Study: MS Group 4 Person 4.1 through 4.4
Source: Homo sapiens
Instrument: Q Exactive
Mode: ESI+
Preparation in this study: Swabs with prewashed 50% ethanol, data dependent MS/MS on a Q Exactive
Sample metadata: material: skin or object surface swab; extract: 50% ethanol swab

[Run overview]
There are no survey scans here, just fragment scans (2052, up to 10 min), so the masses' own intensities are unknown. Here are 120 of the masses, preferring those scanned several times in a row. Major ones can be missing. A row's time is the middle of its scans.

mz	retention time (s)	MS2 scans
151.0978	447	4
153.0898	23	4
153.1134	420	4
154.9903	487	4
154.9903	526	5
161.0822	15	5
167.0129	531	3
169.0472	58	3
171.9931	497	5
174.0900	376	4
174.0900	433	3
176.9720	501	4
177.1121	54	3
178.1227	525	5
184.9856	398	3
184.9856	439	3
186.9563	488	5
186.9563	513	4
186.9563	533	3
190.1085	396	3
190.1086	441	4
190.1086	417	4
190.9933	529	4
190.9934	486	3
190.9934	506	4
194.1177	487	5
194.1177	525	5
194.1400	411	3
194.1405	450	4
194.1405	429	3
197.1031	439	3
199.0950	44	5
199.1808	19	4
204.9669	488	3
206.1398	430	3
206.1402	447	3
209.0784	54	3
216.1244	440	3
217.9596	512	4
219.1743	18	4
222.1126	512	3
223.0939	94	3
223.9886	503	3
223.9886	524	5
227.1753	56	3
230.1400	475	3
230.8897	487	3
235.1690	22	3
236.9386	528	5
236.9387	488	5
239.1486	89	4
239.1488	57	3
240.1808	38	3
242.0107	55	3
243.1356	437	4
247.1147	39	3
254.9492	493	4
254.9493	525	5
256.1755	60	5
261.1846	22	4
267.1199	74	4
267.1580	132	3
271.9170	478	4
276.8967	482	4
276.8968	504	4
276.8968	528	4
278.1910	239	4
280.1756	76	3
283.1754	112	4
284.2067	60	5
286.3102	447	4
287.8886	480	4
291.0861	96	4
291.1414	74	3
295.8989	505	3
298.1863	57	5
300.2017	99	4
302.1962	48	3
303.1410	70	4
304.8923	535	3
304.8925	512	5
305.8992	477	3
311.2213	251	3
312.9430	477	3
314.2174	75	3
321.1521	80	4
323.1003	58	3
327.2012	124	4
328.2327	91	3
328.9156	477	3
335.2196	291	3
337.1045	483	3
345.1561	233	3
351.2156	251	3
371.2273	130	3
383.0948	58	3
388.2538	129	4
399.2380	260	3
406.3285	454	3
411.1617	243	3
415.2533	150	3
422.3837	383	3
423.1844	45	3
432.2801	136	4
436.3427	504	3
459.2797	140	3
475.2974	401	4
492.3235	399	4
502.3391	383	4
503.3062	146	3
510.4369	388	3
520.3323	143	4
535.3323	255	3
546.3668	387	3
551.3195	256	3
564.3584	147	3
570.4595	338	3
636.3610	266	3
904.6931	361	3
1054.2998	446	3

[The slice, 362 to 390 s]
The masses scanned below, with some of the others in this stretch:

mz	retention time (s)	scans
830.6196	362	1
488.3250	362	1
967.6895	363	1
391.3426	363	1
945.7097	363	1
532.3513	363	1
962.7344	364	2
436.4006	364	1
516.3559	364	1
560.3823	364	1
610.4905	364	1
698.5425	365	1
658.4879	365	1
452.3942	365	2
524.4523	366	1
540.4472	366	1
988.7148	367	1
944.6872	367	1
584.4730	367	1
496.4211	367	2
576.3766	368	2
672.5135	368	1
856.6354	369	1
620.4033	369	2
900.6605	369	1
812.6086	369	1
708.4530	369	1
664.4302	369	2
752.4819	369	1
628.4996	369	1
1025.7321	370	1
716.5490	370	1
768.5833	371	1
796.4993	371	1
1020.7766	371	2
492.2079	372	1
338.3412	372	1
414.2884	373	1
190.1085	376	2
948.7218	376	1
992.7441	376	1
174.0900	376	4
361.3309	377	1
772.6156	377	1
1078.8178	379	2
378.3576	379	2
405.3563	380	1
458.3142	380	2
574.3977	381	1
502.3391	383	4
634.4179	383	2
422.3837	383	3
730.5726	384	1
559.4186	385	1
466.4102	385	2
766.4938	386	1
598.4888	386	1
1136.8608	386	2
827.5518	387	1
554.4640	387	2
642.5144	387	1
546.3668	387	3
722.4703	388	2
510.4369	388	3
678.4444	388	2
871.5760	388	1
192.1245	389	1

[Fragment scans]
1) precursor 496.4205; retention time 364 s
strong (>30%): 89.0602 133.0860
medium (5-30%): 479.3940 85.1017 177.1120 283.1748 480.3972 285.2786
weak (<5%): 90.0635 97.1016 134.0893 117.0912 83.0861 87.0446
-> Tentatively 3,6,9,12,15,18-Hexaoxadotriacontan-1-ol, CCCCCCCCCCCCCCOCCOCCOCCOCCOCCOCCO or a related isomer (C26H54O7, [M+NH4]+). Likely class: Organooxygen compounds.
Fragment ions: 85.1017 C6H13+; 97.1016 C7H13+; 283.1748 C12H27O7+; 479.3940 C26H55O7+ (loss of NH3)

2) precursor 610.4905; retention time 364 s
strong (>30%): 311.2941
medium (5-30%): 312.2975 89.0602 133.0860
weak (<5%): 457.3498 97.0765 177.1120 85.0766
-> Tentatively CCCCCCCCCCCCCCCCCC(=O)OCCOCCOCCOCCOCCOCCOCCO or a related isomer (C32H64O9, [M+NH4]+). Likely class: Fatty Acyls.
Fragment ions: 311.2941 C20H39O2+

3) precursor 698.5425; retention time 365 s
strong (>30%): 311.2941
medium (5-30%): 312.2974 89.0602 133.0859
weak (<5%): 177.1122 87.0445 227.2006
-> Likely CCCCCCCCCCCCCCCCCC(=O)OCCOCCOCCOCCOCCOCCOCCOCCOCCO or a close isomer (C36H72O11, [M+NH4]+). Likely class: Fatty Acyls.
Fragment ions: 89.0602 C4H9O2+; 311.2941 C20H39O2+

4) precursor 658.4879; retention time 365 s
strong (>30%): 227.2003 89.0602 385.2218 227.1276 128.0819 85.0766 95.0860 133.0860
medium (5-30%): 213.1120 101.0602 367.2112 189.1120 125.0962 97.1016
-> Ion formula probably C36H68NO9+.
Fragment ions: 95.0860 C7H11+; 97.1016 C7H13+; 101.0602 C5H9O2+; 125.0962 C8H13O+; 189.1120 C9H17O4+; 213.1120 C11H17O4+; 227.1276 C12H19O4+; 227.2003 C14H27O2+; 385.2218 C20H33O7+

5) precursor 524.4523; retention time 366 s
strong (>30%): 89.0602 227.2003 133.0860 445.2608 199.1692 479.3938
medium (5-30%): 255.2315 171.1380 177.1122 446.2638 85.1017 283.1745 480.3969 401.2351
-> Tentatively CCCCCCCCCCCCCCCCOCCOCCOCCOCCOCCOCCO or a related isomer (C28H58O7, [M+NH4]+).
Ranked candidates for C28H58O7 [M+NH4]+: 44% CCCCCCCCCCCCCCCCOCCOCCOCCOCCOCCOCCO; 56% not listed
Fragment ions: 85.1017 C6H13+; 171.1380 C10H19O2+; 199.1692 C12H23O2+; 227.2003 C14H27O2+; 255.2315 C16H31O2+; 283.1745 C12H27O7+; 479.3938 C26H55O7+ (loss of C2H7N)

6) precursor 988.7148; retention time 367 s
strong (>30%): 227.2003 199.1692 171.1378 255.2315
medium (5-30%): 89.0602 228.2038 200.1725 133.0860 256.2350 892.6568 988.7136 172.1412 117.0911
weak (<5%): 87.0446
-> Likely formula C50H98O17 ([M+NH4]+, ion C50H102NO17+).
Ranked candidates for C50H98O17 [M+NH4]+: 16% CCCCCCCCCCCC(=O)OCCOCCOCCOCCOCCOCCOCCOCCOCCOCCOCCOCCOCCOCCOC(=O)CCCCCCCCC (in silico); 84% not listed
Fragment ions: 87.0446 C4H7O2+; 89.0602 C4H9O2+; 117.0911 C6H13O2+; 171.1378 C10H19O2+; 199.1692 C12H23O2+; 227.2003 C14H27O2+; 255.2315 C16H31O2+; 988.7136 C50H102NO17+ (precursor)

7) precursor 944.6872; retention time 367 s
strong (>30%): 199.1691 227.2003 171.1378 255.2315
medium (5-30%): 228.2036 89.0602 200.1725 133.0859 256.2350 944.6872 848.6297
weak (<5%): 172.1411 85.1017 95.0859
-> Likely formula C48H94O16 ([M+NH4]+, ion C48H98NO16+). Likely class: Glycerolipids.
Ranked candidates for C48H94O16 [M+NH4]+: 11% CCCCCCCCCCCCCC(=O)OCCOCCOCCOCCOCCOCCOCCOCCOCCOCCOCCOCCOCCOC(=O)CCCCCCC (in silico); 10% CCCCCCCCCCCC(=O)OCCOCCOCCOCCOCCOCCOCCOCCOCCOCCOCCOCCOCCOC(=O)CCCCCCCCC (in silico); 79% not listed
Fragment ions: 89.0602 C4H9O2+; 171.1378 C10H19O2+; 199.1691 C12H23O2+; 227.2003 C14H27O2+; 255.2315 C16H31O2+; 944.6872 C48H98NO16+ (precursor)

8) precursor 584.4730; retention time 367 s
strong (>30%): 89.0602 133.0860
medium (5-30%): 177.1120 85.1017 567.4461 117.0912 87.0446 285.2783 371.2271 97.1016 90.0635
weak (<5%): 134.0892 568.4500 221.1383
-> The ion is C30H66NO9+. Likely class: Organooxygen compounds.
Fragment ions: 85.1017 C6H13+; 87.0446 C4H7O2+; 89.0602 C4H9O2+; 97.1016 C7H13+; 117.0912 C6H13O2+; 285.2783 C18H37O2+; 371.2271 C16H35O9+; 567.4461 C30H63O9+ (loss of NH3)

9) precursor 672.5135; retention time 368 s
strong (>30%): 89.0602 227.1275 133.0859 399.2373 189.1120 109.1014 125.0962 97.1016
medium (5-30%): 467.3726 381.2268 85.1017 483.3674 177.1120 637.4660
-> Low-mass fragments fit 109.1014 C8H13+, 97.1016 C7H13+, 89.0602 C4H9O2+, 85.1017 C6H13+. Often a marker: 89.0602 (polyethylene glycol unit); isomers are possible.

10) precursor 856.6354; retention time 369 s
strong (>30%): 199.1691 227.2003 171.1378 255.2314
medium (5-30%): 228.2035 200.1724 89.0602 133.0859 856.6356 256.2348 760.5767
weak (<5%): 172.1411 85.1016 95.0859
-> Likely formula C44H86O14 ([M+NH4]+, ion C44H90NO14+).
Ranked candidates for C44H86O14 [M+NH4]+: 25% CCCCCCCCCCCC(=O)OCCOCCOCCOCCOCCOCCOCCOCCOCCOCCOCCOC(=O)CCCCCCCCC; 16% CCCCCCCCCCCCCC(=O)OCCOCCOCCOCCOCCOCCOCCOCCOCCOCCOCCOC(=O)CCCCCCC (in silico); 59% not listed
Fragment ions: 89.0602 C4H9O2+; 171.1378 C10H19O2+; 199.1691 C12H23O2+; 227.2003 C14H27O2+; 255.2314 C16H31O2+; 856.6356 C44H90NO14+ (precursor)

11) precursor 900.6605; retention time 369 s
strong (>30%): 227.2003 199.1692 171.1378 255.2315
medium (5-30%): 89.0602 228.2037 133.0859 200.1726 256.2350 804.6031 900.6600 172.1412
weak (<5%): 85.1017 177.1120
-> Likely formula C46H90O15 ([M+NH4]+, ion C46H94NO15+). Likely class: Glycerolipids.
Ranked candidates for C46H90O15 [M+NH4]+: 48% CCCCCCCCCCCC(=O)OCCOCCOCCOCCOCCOCCOCCOCCOCCOCCOCCOCCOC(=O)CCCCCCCCC; 8% CCCCCCCCCCCCCC(=O)OCCOCCOCCOCCOCCOCCOCCOCCOCCOCCOCCOCCOC(=O)CCCCCCC (in silico); 44% not listed
Fragment ions: 85.1017 C6H13+; 89.0602 C4H9O2+; 171.1378 C10H19O2+; 199.1692 C12H23O2+; 227.2003 C14H27O2+; 255.2315 C16H31O2+; 900.6600 C46H94NO15+ (precursor)

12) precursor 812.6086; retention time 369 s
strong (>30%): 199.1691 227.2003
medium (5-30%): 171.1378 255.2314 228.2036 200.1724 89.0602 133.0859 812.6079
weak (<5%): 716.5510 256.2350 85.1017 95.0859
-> Likely CCCCCCCCCCCC(=O)OCCOCCOCCOCCOCCOCCOCCOCCOCCOCCOC(=O)CCCCCCCCC or a close isomer (C42H82O13, [M+NH4]+). Likely class: Glycerolipids.
Fragment ions: 89.0602 C4H9O2+; 171.1378 C10H19O2+; 199.1691 C12H23O2+; 227.2003 C14H27O2+; 255.2314 C16H31O2+; 812.6079 C42H86NO13+ (precursor)

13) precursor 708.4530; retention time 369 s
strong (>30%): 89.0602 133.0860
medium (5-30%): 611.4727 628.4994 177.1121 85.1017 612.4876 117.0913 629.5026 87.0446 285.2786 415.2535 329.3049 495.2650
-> Likely formula C32H66O13S ([M+NH4]+, ion C32H70NO13S+). A better scan would help confirm this.
Ranked candidates for C32H66O13S [M+NH4]+: 31% CCCCCCCCCCCCCCOCCOCCOCCOCCOCCOCCOCCOCCOCCOS(=O)(=O)O; 69% not listed
Fragment ions: 85.1017 C6H13+; 87.0446 C4H7O2+; 89.0602 C4H9O2+; 117.0913 C6H13O2+; 285.2786 C18H37O2+; 329.3049 C20H41O3+; 415.2535 C18H39O10+; 611.4727 C32H67O10+ (loss of H3NO3S)

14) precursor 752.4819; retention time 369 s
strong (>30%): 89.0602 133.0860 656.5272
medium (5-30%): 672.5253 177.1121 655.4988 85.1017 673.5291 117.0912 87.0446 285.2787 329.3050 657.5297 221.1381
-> Tentatively CCCCCCCCCCCCCCOCCOCCOCCOCCOCCOCCOCCOCCOCCOCCOS(=O)(=O)O or a related isomer (C34H70O14S, [M+NH4]+).
Fragment ions: 85.1017 C6H13+; 87.0446 C4H7O2+; 89.0602 C4H9O2+; 117.0912 C6H13O2+; 221.1381 C10H21O5+; 285.2787 C18H37O2+; 329.3050 C20H41O3+; 655.4988 C34H71O11+ (loss of H3NO3S)

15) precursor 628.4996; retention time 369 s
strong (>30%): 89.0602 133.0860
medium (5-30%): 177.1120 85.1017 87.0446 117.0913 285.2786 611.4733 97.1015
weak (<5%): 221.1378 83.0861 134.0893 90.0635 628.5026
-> The ion is C32H70NO10+. Likely class: Organooxygen compounds.
Fragment ions: 83.0861 C6H11+; 85.1017 C6H13+; 87.0446 C4H7O2+; 89.0602 C4H9O2+; 97.1015 C7H13+; 117.0913 C6H13O2+; 221.1378 C10H21O5+; 285.2786 C18H37O2+; 611.4733 C32H67O10+ (loss of NH3); 628.5026 C32H70NO10+ (precursor)

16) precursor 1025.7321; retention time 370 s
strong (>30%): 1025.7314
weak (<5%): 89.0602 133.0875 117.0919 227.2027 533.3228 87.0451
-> Low-mass fragments fit 117.0919 C6H13O2+, 89.0602 C4H9O2+, 87.0451 C4H7O2+. Often a marker: 89.0602 (polyethylene glycol unit); isomers are possible.

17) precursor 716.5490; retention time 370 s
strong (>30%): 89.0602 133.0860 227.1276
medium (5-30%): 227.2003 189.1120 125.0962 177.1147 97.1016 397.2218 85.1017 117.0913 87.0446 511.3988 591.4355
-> Ion formula probably C36H78NO12+. A better scan would help confirm this.
Fragment ions: 85.1017 C6H13+; 87.0446 C4H7O2+; 89.0602 C4H9O2+; 97.1016 C7H13+; 117.0913 C6H13O2+; 125.0962 C8H13O+; 189.1120 C9H17O4+; 227.1276 C12H19O4+; 227.2003 C14H27O2+

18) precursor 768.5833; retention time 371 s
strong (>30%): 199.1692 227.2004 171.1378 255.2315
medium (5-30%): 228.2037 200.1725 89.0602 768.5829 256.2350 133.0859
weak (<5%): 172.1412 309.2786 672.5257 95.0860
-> Likely formula C40H78O12 ([M+NH4]+, ion C40H82NO12+). Likely class: Glycerolipids.
Ranked candidates for C40H78O12 [M+NH4]+: 44% CCCCCCCCCCCC(=O)OCCOCCOCCOCCOCCOCCOCCOCCOCCOC(=O)CCCCCCCCC; 8% CCCCCCCCCCCCCC(=O)OCCOCCOCCOCCOCCOCCOCCOCCOCCOC(=O)CCCCCCC (in silico); 48% not listed
Fragment ions: 89.0602 C4H9O2+; 171.1378 C10H19O2+; 199.1692 C12H23O2+; 227.2004 C14H27O2+; 255.2315 C16H31O2+; 768.5829 C40H82NO12+ (precursor)

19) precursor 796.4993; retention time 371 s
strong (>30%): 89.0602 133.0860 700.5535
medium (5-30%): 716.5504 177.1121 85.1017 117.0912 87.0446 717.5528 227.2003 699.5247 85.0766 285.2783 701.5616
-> Low-mass fragments fit 89.0602 C4H9O2+, 87.0446 C4H7O2+, 85.1017 C6H13+, 85.0766 C4H9N2+. Often a marker: 89.0602 (polyethylene glycol unit); isomers are possible.

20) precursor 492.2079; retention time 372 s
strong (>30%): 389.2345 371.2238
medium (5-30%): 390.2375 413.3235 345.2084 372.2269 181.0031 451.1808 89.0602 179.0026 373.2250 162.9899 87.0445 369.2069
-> Low-mass fragments fit 89.0602 C4H9O2+, 87.0445 C4H7O2+.

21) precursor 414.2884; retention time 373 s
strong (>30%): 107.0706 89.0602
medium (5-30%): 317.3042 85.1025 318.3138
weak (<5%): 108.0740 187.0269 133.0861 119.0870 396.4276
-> Tentatively 2-(2-pentadecoxyethoxy)ethyl hydrogen sulfate, CCCCCCCCCCCCCCCOCCOCCOS(=O)(=O)O or a related isomer (C19H40O6S, [M+NH4]+). Likely class: Organic sulfuric acids and derivatives.
Fragment ions: 89.0602 C4H9O2+; 107.0706 C4H11O3+; 317.3042 C19H41O3+ (loss of H3NO3S)

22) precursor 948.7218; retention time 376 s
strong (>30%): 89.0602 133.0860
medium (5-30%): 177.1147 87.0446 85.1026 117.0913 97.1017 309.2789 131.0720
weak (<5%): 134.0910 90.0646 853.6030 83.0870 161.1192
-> Ion formula probably C48H102NO16+.
Fragment ions: 87.0446 C4H7O2+; 89.0602 C4H9O2+; 97.1017 C7H13+; 117.0913 C6H13O2+; 309.2789 C20H37O2+

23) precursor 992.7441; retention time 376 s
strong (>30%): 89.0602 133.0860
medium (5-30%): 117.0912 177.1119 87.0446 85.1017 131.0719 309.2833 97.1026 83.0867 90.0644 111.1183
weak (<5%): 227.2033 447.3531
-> Tentatively CCCCCCCCCCCCCCCCCCOCCOCCOCCOCCOCCOCCOCCOCCOCCOCCOCCOCCOCCOCCOCCOCCO or a related isomer (C50H102O17, [M+NH4]+).
Fragment ions: 83.0867 C6H11+; 85.1017 C6H13+; 87.0446 C4H7O2+; 89.0602 C4H9O2+; 117.0912 C6H13O2+

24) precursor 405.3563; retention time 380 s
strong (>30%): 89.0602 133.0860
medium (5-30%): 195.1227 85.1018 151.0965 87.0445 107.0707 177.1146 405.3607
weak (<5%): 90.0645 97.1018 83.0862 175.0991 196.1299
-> Tentatively 2-[2-[2-(2-pentadecoxyethoxy)ethoxy]ethoxy]ethanol, CCCCCCCCCCCCCCCOCCOCCOCCOCCO or a related isomer (C23H48O5, [M+H]+). Likely class: Organooxygen compounds.
Fragment ions: 85.1018 C6H13+; 87.0445 C4H7O2+; 97.1018 C7H13+; 107.0707 C4H11O3+; 151.0965 C6H15O4+; 195.1227 C8H19O5+; 405.3607 C23H49O5+ (precursor)

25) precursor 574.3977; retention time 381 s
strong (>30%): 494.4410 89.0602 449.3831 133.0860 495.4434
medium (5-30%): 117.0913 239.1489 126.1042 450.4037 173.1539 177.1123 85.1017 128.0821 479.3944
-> Losses from the precursor: SO3 to 494.4410. Low-mass fragments fit 89.0602 C4H9O2+, 85.1017 C6H13+. Often a marker: 89.0602 (polyethylene glycol unit); isomers are possible.

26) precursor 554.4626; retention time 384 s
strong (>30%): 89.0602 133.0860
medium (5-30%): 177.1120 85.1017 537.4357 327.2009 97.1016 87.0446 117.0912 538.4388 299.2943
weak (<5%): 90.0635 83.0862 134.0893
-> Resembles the [M+NH4]+ spectrum of Polidocanol (CCCCCCCCCCCCOCCOCCOCCOCCOCCOCCOCCOCCOCCO, m/z 600.4681); the precursor differs by -CH2O2. Formula C29H60O8, [M+NH4]+. The link is tentative.
Fragment ions: 83.0862 C6H11+; 85.1017 C6H13+; 87.0446 C4H7O2+; 97.1016 C7H13+; 117.0912 C6H13O2+; 327.2009 C14H31O8+; 537.4357 C29H61O8+ (loss of NH3)

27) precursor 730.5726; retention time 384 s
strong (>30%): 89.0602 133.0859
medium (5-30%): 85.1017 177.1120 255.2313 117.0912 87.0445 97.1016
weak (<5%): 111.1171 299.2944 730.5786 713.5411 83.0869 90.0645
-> Tentatively CCCCCCCCCCCCCCCOCCOCCOCCOCCOCCOCCOCCOCCOCCOCCOCCO or a related isomer (C37H76O12, [M+NH4]+).
Ranked candidates for C37H76O12 [M+NH4]+: 41% CCCCCCCCCCCCCCCOCCOCCOCCOCCOCCOCCOCCOCCOCCOCCOCCO; 59% not listed
Fragment ions: 85.1017 C6H13+; 87.0445 C4H7O2+; 89.0602 C4H9O2+; 97.1016 C7H13+; 111.1171 C8H15+; 117.0912 C6H13O2+; 255.2313 C16H31O2+; 299.2944 C19H39O2+; 713.5411 C37H77O12+ (loss of NH3)

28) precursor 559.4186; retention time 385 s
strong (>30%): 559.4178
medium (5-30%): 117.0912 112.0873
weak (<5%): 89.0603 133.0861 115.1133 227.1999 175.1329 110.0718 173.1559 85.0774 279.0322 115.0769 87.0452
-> Appears at about the same time as scan 26, and the two masses fit one molecule, C29H60O8, as [M+NH4]+ there and [M+Na]+ here. So this ion is probably C29H60NaO8+.
Fragment ions: 87.0452 C4H7O2+; 117.0912 C6H13O2+; 175.1329 C9H19O3+; 227.1999 C14H27O2+; 559.4178 C29H60NaO8+ (precursor)

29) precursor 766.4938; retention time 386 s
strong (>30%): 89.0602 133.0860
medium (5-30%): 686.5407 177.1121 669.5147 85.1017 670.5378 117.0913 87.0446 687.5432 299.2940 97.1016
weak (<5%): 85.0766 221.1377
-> Losses from the precursor: SO3 to 686.5407. Low-mass fragments fit 97.1016 C7H13+, 89.0602 C4H9O2+, 87.0446 C4H7O2+, 85.1017 C6H13+. Often a marker: 89.0602 (polyethylene glycol unit); isomers are possible.

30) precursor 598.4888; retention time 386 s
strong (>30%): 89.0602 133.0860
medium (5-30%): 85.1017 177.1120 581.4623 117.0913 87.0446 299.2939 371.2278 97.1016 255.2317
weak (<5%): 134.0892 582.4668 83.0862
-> The ion is C31H68NO9+. Likely class: Organooxygen compounds.
Fragment ions: 83.0862 C6H11+; 85.1017 C6H13+; 87.0446 C4H7O2+; 97.1016 C7H13+; 117.0913 C6H13O2+; 255.2317 C16H31O2+; 299.2939 C19H39O2+; 371.2278 C16H35O9+; 581.4623 C31H65O9+ (loss of NH3)

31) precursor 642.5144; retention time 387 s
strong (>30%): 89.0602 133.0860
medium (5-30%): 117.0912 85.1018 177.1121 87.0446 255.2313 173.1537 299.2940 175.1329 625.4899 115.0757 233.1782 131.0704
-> The ion is C33H72NO10+. Likely class: Organooxygen compounds.
Fragment ions: 85.1018 C6H13+; 87.0446 C4H7O2+; 89.0602 C4H9O2+; 115.0757 C6H11O2+; 117.0912 C6H13O2+; 131.0704 C6H11O3+; 173.1537 C10H21O2+; 175.1329 C9H19O3+; 255.2313 C16H31O2+; 299.2940 C19H39O2+; 625.4899 C33H69O10+ (loss of NH3)

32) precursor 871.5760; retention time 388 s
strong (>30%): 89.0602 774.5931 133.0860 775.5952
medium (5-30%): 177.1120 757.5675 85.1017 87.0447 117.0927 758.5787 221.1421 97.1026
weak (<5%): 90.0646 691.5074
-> Low-mass fragments fit 89.0602 C4H9O2+, 87.0447 C4H7O2+, 85.1017 C6H13+. Often a marker: 89.0602 (polyethylene glycol unit); isomers are possible.

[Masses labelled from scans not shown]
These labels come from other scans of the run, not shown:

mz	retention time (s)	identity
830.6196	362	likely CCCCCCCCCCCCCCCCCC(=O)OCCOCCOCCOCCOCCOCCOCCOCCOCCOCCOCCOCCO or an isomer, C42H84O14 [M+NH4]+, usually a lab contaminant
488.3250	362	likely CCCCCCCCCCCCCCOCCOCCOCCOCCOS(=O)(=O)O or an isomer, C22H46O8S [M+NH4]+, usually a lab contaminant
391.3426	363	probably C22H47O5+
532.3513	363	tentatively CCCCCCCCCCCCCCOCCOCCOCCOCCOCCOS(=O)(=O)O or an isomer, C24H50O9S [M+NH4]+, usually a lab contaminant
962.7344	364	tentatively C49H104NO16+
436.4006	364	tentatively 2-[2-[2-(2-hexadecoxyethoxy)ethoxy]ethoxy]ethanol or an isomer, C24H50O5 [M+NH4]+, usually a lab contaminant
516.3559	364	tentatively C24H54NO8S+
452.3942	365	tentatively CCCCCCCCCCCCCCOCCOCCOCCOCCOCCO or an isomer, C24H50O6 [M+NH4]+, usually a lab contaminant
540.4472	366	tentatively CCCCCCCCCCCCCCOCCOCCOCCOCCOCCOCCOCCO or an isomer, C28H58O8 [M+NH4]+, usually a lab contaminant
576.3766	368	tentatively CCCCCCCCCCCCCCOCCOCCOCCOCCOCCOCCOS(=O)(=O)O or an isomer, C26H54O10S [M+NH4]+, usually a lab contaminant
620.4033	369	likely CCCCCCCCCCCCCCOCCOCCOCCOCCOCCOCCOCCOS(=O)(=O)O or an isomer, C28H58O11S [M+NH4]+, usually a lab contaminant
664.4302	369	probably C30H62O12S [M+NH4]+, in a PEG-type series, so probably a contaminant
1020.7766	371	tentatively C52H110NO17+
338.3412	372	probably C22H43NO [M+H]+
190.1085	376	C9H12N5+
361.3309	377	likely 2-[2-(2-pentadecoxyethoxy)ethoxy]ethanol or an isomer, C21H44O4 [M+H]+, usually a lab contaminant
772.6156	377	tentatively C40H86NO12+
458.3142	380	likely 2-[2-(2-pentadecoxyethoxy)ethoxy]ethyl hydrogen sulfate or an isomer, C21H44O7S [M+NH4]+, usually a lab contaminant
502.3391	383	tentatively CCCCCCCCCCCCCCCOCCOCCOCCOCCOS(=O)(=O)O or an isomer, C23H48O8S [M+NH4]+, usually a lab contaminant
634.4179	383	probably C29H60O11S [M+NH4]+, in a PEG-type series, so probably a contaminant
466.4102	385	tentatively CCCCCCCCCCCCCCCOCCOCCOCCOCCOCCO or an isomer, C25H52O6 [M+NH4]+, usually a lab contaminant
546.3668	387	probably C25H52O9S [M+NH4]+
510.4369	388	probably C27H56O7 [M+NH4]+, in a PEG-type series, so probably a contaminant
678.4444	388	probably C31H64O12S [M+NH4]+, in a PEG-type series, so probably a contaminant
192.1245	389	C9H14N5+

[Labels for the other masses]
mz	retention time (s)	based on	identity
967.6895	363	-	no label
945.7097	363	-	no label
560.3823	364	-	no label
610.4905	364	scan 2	tentatively CCCCCCCCCCCCCCCCCC(=O)OCCOCCOCCOCCOCCOCCOCCO or an isomer, C32H64O9 [M+NH4]+, usually a lab contaminant
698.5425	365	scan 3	likely CCCCCCCCCCCCCCCCCC(=O)OCCOCCOCCOCCOCCOCCOCCOCCOCCO or an isomer, C36H72O11 [M+NH4]+, usually a lab contaminant
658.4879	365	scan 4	tentatively C36H68NO9+
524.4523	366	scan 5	tentatively CCCCCCCCCCCCCCCCOCCOCCOCCOCCOCCOCCO or an isomer, C28H58O7 [M+NH4]+, usually a lab contaminant
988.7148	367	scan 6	probably C50H98O17 [M+NH4]+
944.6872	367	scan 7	probably C48H94O16 [M+NH4]+
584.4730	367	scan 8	C30H66NO9+, in a PEG-type series, so probably a contaminant
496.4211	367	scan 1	tentatively 3,6,9,12,15,18-Hexaoxadotriacontan-1-ol or an isomer, C26H54O7 [M+NH4]+, usually a lab contaminant
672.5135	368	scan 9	no label
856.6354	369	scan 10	probably C44H86O14 [M+NH4]+
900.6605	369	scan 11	probably C46H90O15 [M+NH4]+
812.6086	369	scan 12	likely CCCCCCCCCCCC(=O)OCCOCCOCCOCCOCCOCCOCCOCCOCCOCCOC(=O)CCCCCCCCC or an isomer, C42H82O13 [M+NH4]+, usually a lab contaminant
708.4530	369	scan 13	probably C32H66O13S [M+NH4]+, in a PEG-type series, so probably a contaminant
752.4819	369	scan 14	tentatively CCCCCCCCCCCCCCOCCOCCOCCOCCOCCOCCOCCOCCOCCOCCOS(=O)(=O)O or an isomer, C34H70O14S [M+NH4]+, usually a lab contaminant
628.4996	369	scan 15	C32H70NO10+, in a PEG-type series, so probably a contaminant
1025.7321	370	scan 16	no label
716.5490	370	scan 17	tentatively C36H78NO12+
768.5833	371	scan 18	probably C40H78O12 [M+NH4]+
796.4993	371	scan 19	no label
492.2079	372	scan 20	no label
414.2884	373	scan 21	tentatively 2-(2-pentadecoxyethoxy)ethyl hydrogen sulfate or an isomer, C19H40O6S [M+NH4]+, usually a lab contaminant
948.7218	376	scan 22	tentatively C48H102NO16+
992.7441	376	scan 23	tentatively CCCCCCCCCCCCCCCCCCOCCOCCOCCOCCOCCOCCOCCOCCOCCOCCOCCOCCOCCOCCOCCOCCO or an isomer, C50H102O17 [M+NH4]+, usually a lab contaminant
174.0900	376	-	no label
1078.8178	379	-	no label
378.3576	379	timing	probably [M+NH4]+ of the molecule that gives 361.3309 (likely 2-[2-(2-pentadecoxyethoxy)ethoxy]ethanol or an isomer), usually a lab contaminant
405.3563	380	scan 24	tentatively 2-[2-[2-(2-pentadecoxyethoxy)ethoxy]ethoxy]ethanol or an isomer, C23H48O5 [M+H]+, usually a lab contaminant
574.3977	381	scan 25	no label
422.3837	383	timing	probably [M+NH4]+ of the molecule that gives 405.3563 (C23H48O5), usually a lab contaminant
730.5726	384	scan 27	tentatively CCCCCCCCCCCCCCCOCCOCCOCCOCCOCCOCCOCCOCCOCCOCCOCCO or an isomer, C37H76O12 [M+NH4]+, usually a lab contaminant
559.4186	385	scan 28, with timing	probably [M+Na]+ of the molecule that gives 554.4640 (C29H60O8), in a PEG-type series, so probably a contaminant
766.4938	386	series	probably a PEG-type polymer or detergent, in a series with steps of C2H4O
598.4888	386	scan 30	C31H68NO9+, in a PEG-type series, so probably a contaminant
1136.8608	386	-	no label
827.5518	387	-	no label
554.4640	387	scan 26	probably C29H60O8 [M+NH4]+, in a PEG-type series, so probably a contaminant
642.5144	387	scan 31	C33H72NO10+, in a PEG-type series, so probably a contaminant
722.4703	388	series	probably a PEG-type polymer or detergent, in a series with steps of C2H4O
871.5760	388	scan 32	no label

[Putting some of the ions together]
- At 377 s, 2 masses probably come from one molecule, likely 2-[2-(2-pentadecoxyethoxy)ethoxy]ethanol or an isomer (C21H44O4), usually a lab contaminant: 361.3309 [M+H]+ and 378.3576 [M+NH4]+.
- At 380 s, 2 masses probably come from one molecule, tentatively 2-[2-[2-(2-pentadecoxyethoxy)ethoxy]ethoxy]ethanol or an isomer (C23H48O5), usually a lab contaminant: 405.3563 [M+H]+ and 422.3837 [M+NH4]+.
- At 387 s, 2 masses probably come from one molecule, C29H60O8, in a PEG-type series, so probably a contaminant: 554.4640 [M+NH4]+ and 559.4186 [M+Na]+.